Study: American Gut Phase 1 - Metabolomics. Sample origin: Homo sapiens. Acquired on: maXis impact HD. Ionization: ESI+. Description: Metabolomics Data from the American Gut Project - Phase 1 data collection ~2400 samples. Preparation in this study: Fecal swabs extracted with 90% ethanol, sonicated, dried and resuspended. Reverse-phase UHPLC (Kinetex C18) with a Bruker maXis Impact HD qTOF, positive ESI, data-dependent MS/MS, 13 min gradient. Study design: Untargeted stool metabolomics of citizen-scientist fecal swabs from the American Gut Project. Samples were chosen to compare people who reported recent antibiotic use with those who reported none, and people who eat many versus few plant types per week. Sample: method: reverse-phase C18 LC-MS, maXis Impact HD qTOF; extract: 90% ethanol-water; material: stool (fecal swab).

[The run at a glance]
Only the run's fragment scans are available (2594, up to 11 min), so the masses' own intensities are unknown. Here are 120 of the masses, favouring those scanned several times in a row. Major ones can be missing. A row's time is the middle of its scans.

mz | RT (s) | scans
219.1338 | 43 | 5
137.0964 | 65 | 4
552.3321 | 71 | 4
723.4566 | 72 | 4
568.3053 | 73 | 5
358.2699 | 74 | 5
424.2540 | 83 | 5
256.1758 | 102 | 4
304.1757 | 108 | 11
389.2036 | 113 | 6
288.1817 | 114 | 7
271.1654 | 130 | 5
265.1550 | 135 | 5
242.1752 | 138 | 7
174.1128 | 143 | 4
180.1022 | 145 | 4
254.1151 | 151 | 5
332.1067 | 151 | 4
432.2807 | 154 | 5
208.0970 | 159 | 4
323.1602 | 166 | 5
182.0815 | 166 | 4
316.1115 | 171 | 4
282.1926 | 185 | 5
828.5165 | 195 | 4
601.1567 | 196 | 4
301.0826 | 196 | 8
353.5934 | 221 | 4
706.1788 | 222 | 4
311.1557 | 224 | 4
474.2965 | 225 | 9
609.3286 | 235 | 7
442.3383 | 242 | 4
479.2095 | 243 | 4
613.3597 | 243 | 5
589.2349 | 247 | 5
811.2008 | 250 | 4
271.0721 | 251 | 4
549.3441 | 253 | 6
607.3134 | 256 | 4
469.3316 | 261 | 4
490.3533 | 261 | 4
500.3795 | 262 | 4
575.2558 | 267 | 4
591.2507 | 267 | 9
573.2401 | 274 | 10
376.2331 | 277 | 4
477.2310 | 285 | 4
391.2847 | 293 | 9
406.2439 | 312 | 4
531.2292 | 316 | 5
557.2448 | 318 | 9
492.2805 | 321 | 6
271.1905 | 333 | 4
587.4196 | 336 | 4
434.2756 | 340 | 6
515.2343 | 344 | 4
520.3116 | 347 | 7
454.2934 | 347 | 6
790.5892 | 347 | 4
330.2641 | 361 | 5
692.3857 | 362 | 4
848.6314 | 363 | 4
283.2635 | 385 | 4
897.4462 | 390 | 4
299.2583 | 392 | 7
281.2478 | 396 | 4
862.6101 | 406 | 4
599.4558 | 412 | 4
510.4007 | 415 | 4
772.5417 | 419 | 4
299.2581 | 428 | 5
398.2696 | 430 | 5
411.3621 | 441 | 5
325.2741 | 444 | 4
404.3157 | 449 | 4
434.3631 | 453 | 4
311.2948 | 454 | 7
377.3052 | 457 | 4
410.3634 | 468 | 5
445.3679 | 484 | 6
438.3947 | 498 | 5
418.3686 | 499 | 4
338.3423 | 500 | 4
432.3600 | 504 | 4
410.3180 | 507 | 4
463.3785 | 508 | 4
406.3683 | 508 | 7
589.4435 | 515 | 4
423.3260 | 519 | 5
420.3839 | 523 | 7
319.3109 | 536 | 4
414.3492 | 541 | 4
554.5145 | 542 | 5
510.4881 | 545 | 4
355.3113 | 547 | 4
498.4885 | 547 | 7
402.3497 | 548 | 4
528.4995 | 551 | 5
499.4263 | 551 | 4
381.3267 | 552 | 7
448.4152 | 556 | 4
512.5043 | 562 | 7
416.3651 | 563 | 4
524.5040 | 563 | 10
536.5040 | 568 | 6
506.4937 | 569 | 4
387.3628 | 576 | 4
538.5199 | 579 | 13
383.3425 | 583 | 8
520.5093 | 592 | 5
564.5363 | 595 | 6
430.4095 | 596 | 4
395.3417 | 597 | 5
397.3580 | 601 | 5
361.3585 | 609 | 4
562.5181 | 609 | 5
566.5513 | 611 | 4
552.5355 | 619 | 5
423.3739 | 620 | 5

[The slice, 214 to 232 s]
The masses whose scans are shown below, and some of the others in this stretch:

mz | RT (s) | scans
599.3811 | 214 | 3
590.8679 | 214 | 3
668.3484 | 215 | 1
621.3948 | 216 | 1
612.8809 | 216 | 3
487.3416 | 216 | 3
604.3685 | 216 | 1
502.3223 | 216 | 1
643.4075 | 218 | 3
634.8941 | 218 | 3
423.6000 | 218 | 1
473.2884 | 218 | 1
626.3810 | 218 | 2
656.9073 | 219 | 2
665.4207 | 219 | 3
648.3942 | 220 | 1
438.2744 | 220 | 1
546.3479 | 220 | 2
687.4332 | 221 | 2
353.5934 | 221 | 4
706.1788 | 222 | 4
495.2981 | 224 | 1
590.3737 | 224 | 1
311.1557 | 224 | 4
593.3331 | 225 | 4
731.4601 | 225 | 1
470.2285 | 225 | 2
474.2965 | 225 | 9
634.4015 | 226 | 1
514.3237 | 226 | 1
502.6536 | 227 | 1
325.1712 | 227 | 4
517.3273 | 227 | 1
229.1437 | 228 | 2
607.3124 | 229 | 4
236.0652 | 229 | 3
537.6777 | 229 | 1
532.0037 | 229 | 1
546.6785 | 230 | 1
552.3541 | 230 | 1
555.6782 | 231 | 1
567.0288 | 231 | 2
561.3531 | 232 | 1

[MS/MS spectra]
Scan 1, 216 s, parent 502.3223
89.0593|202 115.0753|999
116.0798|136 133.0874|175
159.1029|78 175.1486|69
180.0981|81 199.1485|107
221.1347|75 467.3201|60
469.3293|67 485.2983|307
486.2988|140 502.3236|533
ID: The ion is C22H48NO11+.
Assigned peaks: 89.0593 C4H9O2+ | 115.0753 C6H11O2+ | 175.1486 C13H19+ | 199.1485 C15H19+ | 502.3236 C22H48NO11+ (precursor)

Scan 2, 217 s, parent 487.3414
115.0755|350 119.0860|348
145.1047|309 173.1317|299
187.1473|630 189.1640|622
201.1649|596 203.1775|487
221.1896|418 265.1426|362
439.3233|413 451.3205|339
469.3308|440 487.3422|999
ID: Ion C30H47O5+, likely [M+H]+ of C30H46O5; structure open.
Assigned peaks: 115.0755 C6H11O2+ | 119.0860 C9H11+ | 189.1640 C14H21+ | 201.1649 C15H21+ | 221.1896 C15H25O+ | 451.3205 C30H43O3+ (2 H2O lost) | 469.3308 C30H45O4+ (H2O lost) | 487.3422 C30H47O5+ (precursor)

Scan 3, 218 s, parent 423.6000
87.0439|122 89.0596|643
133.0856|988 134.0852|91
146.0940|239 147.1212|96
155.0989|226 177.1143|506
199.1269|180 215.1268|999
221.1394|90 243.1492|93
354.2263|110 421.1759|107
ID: Small ions: 133.0856 C6H13O3+, 89.0596 C4H9O2+, 87.0439 C4H7O2+. Commonly read as 133.0856 (polyethylene glycol unit), 89.0596 (polyethylene glycol unit), though other structures fit.

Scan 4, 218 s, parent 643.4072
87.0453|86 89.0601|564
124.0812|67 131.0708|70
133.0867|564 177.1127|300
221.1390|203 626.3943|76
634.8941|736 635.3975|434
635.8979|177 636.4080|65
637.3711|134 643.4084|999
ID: Best ion formula, uncertain: C34H59O11+. This scan alone may not settle the call.

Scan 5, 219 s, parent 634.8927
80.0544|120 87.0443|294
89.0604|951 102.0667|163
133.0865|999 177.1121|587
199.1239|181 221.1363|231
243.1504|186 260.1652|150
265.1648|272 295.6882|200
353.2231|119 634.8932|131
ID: Small ions: 133.0865 C6H13O3+, 102.0667 C3H8N3O+, 87.0443 C4H7O2+. Commonly read as 133.0865 (polyethylene glycol unit), though other structures fit.

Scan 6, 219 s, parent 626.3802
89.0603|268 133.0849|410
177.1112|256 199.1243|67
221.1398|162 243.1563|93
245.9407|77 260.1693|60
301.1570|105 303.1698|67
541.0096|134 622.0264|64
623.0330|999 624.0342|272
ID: Small ions: 89.0603 C4H9O2+. Commonly read as 89.0603 (polyethylene glycol unit), though other structures fit.

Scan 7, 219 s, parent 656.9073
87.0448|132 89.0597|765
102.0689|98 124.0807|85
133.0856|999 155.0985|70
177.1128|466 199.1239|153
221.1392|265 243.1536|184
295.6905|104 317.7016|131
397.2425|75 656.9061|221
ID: Small ions: 133.0856 C6H13O3+, 89.0597 C4H9O2+. Commonly read as 133.0856 (polyethylene glycol unit), 89.0597 (polyethylene glycol unit), though other structures fit.

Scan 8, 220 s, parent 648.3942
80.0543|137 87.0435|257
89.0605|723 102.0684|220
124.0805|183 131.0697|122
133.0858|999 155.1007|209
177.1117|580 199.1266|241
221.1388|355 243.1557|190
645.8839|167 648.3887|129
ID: Best ion formula, uncertain: C32H58NO12+. This scan alone may not settle the call.
Assigned peaks: 87.0435 C4H7O2+ | 89.0605 C4H9O2+ | 131.0697 C6H11O3+ | 133.0858 C6H13O3+ | 177.1117 C8H17O4+ | 221.1388 C10H21O5+ | 648.3887 C32H58NO12+ (precursor)

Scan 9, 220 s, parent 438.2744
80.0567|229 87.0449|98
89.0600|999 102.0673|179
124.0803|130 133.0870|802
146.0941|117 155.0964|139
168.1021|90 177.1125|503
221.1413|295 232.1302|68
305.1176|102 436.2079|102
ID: Small ions: 89.0600 C4H9O2+. Commonly read as 89.0600 (polyethylene glycol unit), though other structures fit.

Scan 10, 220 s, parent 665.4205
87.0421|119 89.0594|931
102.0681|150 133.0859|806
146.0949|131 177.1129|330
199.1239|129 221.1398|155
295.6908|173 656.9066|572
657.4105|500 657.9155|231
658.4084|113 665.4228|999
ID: Best ion formula, uncertain: C32H61N2O12+. Another ion of the same compound would help confirm this.
Assigned peaks: 89.0594 C4H9O2+ | 133.0859 C6H13O3+ | 177.1129 C8H17O4+ | 199.1239 C13H15N2+ | 665.4228 C32H61N2O12+ (precursor)

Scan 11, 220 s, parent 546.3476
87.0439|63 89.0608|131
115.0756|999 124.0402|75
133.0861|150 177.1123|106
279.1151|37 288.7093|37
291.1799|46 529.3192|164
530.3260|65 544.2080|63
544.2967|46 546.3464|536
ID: Best ion formula, uncertain: C24H52NO12+.
Assigned peaks: 87.0439 C4H7O2+ | 89.0608 C4H9O2+ | 115.0756 C6H11O2+ | 124.0402 C6H6NO2+ | 133.0861 C6H13O3+ | 177.1123 C8H17O4+ | 291.1799 C14H27O6+ | 546.3464 C24H52NO12+ (precursor)

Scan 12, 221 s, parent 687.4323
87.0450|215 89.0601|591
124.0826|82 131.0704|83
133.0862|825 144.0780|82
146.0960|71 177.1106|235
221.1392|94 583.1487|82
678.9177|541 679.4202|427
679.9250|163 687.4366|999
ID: Small ions: 133.0862 C6H13O3+, 131.0704 C6H11O3+, 89.0601 C4H9O2+. Commonly read as 133.0862 (polyethylene glycol unit), 89.0601 (polyethylene glycol unit), though other structures fit.

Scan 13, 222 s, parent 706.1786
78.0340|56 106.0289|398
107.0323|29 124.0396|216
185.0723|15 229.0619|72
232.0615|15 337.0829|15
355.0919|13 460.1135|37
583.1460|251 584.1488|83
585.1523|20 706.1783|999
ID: Best ion formula, uncertain: C36H28N5O11+.
Chance of each structure for C36H27N5O11 [M+H]+: O=C(OCC1OC(OC(=O)c2cccnc2)C(OC(=O)c2cccnc2)C(OC(=O)c2cccnc2)C1OC(=O)c1cccnc1)c1cccnc1 (in silico), p=0.09 | O=C(OC1C(O)C(OC(=O)c2cccnc2)C(OC(=O)c2cccnc2)C(OC(=O)c2cccnc2)C1OC(=O)c1cccnc1)c1cccnc1, p=0.08 | O=CC(OC(=O)c1cccnc1)C(OC(=O)c1cccnc1)C(OC(=O)c1cccnc1)C(COC(=O)c1cccnc1)OC(=O)c1cccnc1, p=0.06 | something else, p=0.77
Assigned peaks: 78.0340 C5H4N+ | 106.0289 C6H4NO+ | 124.0396 C6H6NO2+ | 229.0619 C12H9N2O3+ | 460.1135 C24H18N3O7+ | 583.1460 C30H23N4O9+ | 706.1783 C36H28N5O11+ (precursor)

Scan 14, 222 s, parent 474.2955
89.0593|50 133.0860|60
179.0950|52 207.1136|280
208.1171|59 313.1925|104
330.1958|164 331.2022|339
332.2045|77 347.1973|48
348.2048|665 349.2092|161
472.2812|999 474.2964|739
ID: Small ions: 133.0860 C6H13O3+, 89.0593 C4H9O2+.

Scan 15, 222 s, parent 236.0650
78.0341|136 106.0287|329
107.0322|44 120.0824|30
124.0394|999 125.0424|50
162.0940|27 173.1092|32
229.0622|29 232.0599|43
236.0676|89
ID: Ion C10H10N3O4+, likely [M+H]+ of C10H9N3O4; structure open.
Assigned peaks: 78.0341 C5H4N+ | 106.0287 C6H4NO+ | 124.0394 C6H6NO2+ | 236.0676 C10H10N3O4+ (precursor)

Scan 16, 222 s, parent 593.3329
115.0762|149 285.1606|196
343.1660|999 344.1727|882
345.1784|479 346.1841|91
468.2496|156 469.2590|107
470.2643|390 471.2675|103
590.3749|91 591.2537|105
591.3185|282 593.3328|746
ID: Ion C33H45N4O6+, likely [M+H]+ of C33H44N4O6; structure open.
Chance of each structure for C33H44N4O6 [M+H]+: CCC1=C(C)C(=O)NC1CC1=NC(=Cc2[nH]c(CC3NC(=O)C(CC)C3C)c(C)c2CCC(=O)O)C(CCC(=O)O)=C1C (in silico), p=0.12 | CCC=C(C)C(Cc1[nH]c(C=C2N=C(CC3NC(=O)C(C)=C3CC)C(C)=C2CCC(=O)O)c(CCC(=O)O)c1C)NC=O, p=0.04 | something else, p=0.84
Assigned peaks: 115.0762 C6H11O2+ | 285.1606 C17H21N2O2+ | 343.1660 C19H23N2O4+ | 344.1727 C19H24N2O4+• | 345.1784 C14H25N4O6+ | 468.2496 C26H34N3O5+ | 469.2590 C28H37O6+ | 470.2643 C26H36N3O5+ | 593.3328 C33H45N4O6+ (precursor)

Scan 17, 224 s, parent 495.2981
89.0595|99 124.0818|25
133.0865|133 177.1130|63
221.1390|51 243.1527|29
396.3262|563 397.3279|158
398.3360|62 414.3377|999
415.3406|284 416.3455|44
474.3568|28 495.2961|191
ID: Small ions: 133.0865 C6H13O3+, 89.0595 C4H9O2+.

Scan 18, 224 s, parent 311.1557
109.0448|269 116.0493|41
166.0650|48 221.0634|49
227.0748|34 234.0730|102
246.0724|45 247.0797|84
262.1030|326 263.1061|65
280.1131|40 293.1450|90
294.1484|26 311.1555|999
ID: C19H19FN2O, seen as [M+H]+; assigned to N-desmethyl-citalopram, CNCCCC1(c2ccc(F)cc2)OCc2cc(C#N)ccc21.
Chance of each structure for C19H19FN2O [M+H]+: N-desmethyl-citalopram, CNCCCC1(c2ccc(F)cc2)OCc2cc(C#N)ccc21, p=0.92 | something else, p=0.08
Assigned peaks: 109.0448 C7H6F+ fluorobenzyl | 116.0493 C8H6N+ | 166.0650 C12H8N+ | 221.0634 C15H8FN+• | 227.0748 C14H10FNO+• | 247.0797 C17H10FN+• | 262.1030 C18H13FN+ | 280.1131 C18H15FNO+ (CH5N lost) | 293.1450 C19H18FN2+ (H2O lost) | 311.1555 C19H20FN2O+ (precursor)

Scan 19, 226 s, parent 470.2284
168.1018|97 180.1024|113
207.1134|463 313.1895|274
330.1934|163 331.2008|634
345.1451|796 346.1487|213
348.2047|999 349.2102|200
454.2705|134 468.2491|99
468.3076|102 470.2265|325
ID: Best ion formula, uncertain: C25H32N3O6+. Another ion of the same compound would help confirm this.
Assigned peaks: 168.1018 C9H14NO2+ | 180.1024 C10H14NO2+ | 207.1134 C11H15N2O2+ | 313.1895 C16H27NO5+• | 330.1934 C19H26N2O3+• | 345.1451 C18H21N2O5+ | 348.2047 C19H28N2O4+• | 470.2265 C25H32N3O6+ (precursor)

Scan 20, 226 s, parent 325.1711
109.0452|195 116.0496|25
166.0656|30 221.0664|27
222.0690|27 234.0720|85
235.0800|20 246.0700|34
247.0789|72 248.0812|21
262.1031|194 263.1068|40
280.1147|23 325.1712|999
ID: Level 2: Citalopram | C20H21FN2O | [M+H]+ | CN(C)CCCC1(c2ccc(F)cc2)OCc2cc(C#N)ccc21.
Assigned peaks: 109.0452 C7H6F+ fluorobenzyl | 116.0496 C8H6N+ | 235.0800 C16H10FN+• | 247.0789 C17H10FN+• | 262.1031 C18H13FN+ | 325.1712 C20H22FN2O+ (precursor)

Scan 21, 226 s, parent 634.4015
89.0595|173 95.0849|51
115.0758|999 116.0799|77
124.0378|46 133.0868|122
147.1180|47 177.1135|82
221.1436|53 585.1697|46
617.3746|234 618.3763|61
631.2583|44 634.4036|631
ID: The ion is C28H60NO14+. This scan alone may not settle the call.
Assigned peaks: 89.0595 C4H9O2+ | 95.0849 C7H11+ | 115.0758 C6H11O2+ | 133.0868 C6H13O3+ | 617.3746 C28H57O14+ (NH3 lost) | 634.4036 C28H60NO14+ (precursor)

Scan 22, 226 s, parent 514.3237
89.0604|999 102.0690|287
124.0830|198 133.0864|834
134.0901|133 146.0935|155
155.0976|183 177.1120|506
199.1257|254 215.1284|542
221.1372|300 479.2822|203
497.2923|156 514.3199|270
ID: Ion C23H48NO11+, likely [M+NH4]+ of C23H44O11; structure open.
Chance of each structure for C23H44O11 [M+NH4]+: O=C(O)CCCCCCCC(=O)OCCOCCOCCOCCOCCOCCOCCO (in silico), p=0.18 | something else, p=0.82
Assigned peaks: 89.0604 C4H9O2+ | 133.0864 C6H13O3+ | 177.1120 C8H17O4+ | 215.1284 C11H19O4+ | 514.3199 C23H48NO11+ (precursor)

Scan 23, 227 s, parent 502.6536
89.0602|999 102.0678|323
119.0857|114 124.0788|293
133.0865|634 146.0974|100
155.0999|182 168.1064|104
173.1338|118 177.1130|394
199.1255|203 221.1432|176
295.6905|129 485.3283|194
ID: Small ions: 133.0865 C6H13O3+, 119.0857 C9H11+, 89.0602 C4H9O2+. Commonly read as 133.0865 (polyethylene glycol unit), 89.0602 (polyethylene glycol unit), though other structures fit.

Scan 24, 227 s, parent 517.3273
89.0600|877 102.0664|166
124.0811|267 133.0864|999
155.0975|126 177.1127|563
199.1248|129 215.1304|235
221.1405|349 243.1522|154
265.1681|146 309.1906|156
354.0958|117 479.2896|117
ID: Small ions: 133.0864 C6H13O3+, 102.0664 C3H8N3O+, 89.0600 C4H9O2+. Commonly read as 133.0864 (polyethylene glycol unit), 89.0600 (polyethylene glycol unit), though other structures fit.

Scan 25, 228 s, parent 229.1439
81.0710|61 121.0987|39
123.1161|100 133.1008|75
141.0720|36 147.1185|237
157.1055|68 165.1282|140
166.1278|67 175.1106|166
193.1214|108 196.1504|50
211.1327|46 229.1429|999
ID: The ion is C12H21O4+.

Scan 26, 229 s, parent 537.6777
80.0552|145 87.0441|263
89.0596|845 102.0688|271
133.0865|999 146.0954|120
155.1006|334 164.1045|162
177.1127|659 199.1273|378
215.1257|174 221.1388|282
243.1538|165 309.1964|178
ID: Small ions: 133.0865 C6H13O3+, 89.0596 C4H9O2+, 87.0441 C4H7O2+. Commonly read as 133.0865 (polyethylene glycol unit), 89.0596 (polyethylene glycol unit), though other structures fit.

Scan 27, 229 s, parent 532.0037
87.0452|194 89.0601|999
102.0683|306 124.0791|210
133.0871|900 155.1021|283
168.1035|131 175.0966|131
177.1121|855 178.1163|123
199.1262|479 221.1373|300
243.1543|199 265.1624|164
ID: Small ions: 89.0601 C4H9O2+. Commonly read as 89.0601 (polyethylene glycol unit), though other structures fit.

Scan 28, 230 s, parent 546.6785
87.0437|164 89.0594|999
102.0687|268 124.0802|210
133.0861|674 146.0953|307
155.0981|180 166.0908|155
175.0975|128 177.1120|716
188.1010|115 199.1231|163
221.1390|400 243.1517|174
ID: Small ions: 133.0861 C6H13O3+, 89.0594 C4H9O2+, 87.0437 C4H7O2+. Commonly read as 133.0861 (polyethylene glycol unit), 89.0594 (polyethylene glycol unit), though other structures fit.

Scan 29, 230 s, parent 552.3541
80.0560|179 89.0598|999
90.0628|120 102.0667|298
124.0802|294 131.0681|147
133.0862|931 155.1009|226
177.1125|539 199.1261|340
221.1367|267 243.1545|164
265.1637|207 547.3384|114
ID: Best ion formula, uncertain: C30H50NO8+.

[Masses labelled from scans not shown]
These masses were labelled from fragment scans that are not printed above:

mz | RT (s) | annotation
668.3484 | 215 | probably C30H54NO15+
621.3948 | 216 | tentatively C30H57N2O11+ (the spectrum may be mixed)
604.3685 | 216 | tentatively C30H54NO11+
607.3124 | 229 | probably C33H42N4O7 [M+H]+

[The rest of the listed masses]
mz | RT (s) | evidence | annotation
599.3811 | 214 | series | probably a PEG-type polymer or detergent, in a series 44.026 Da apart in neutral mass
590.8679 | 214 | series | probably a PEG-type polymer or detergent, in a series 44.026 Da apart in neutral mass
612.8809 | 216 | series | probably a PEG-type polymer or detergent, in a series 44.026 Da apart in neutral mass
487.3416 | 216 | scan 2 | probably C30H46O5 [M+H]+
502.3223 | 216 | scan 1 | C22H48NO11+, in a PEG-type series, so probably a contaminant
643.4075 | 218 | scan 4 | tentatively C34H59O11+, in a PEG-type series, so probably a contaminant
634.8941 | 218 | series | probably a PEG-type polymer or detergent, in a series 44.026 Da apart in neutral mass
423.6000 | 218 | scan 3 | unknown
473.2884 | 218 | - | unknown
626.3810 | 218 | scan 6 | unknown
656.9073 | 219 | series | probably a PEG-type polymer or detergent, in a series 44.026 Da apart in neutral mass
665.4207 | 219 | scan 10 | tentatively C32H61N2O12+
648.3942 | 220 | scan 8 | tentatively C32H58NO12+
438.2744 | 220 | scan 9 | unknown
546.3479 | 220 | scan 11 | tentatively C24H52NO12+, in a PEG-type series, so probably a contaminant
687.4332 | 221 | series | probably a PEG-type polymer or detergent, in a series 44.026 Da apart in neutral mass
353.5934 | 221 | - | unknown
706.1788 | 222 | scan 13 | tentatively C36H28N5O11+
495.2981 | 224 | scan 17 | unknown
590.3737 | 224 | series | probably a PEG-type polymer or detergent, in a series 44.026 Da apart in neutral mass
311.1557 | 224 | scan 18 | N-desmethyl-citalopram, C19H19FN2O [M+H]+
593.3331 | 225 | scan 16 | probably C33H44N4O6 [M+H]+
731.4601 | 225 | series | probably a PEG-type polymer or detergent, in a series 44.026 Da apart in neutral mass
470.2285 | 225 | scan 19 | tentatively C25H32N3O6+
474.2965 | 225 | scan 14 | unknown
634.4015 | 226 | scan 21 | probably C28H60NO14+, in a PEG-type series, so probably a contaminant
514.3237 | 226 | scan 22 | probably C23H44O11 [M+NH4]+
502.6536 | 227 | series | probably a PEG-type polymer or detergent, in a series 44.026 Da apart in neutral mass
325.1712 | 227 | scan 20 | putatively Citalopram, C20H21FN2O [M+H]+
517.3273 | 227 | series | probably a PEG-type polymer or detergent, in a series 44.026 Da apart in neutral mass
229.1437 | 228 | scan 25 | probably C12H21O4+
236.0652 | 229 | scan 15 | probably C10H9N3O4 [M+H]+
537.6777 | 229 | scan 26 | unknown
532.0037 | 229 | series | probably a PEG-type polymer or detergent, in a series 44.026 Da apart in neutral mass
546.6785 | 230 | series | probably a PEG-type polymer or detergent, in a series 44.026 Da apart in neutral mass
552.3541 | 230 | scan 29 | tentatively C30H50NO8+
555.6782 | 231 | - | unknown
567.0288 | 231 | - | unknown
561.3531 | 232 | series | probably a PEG-type polymer or detergent, in a series 44.026 Da apart in neutral mass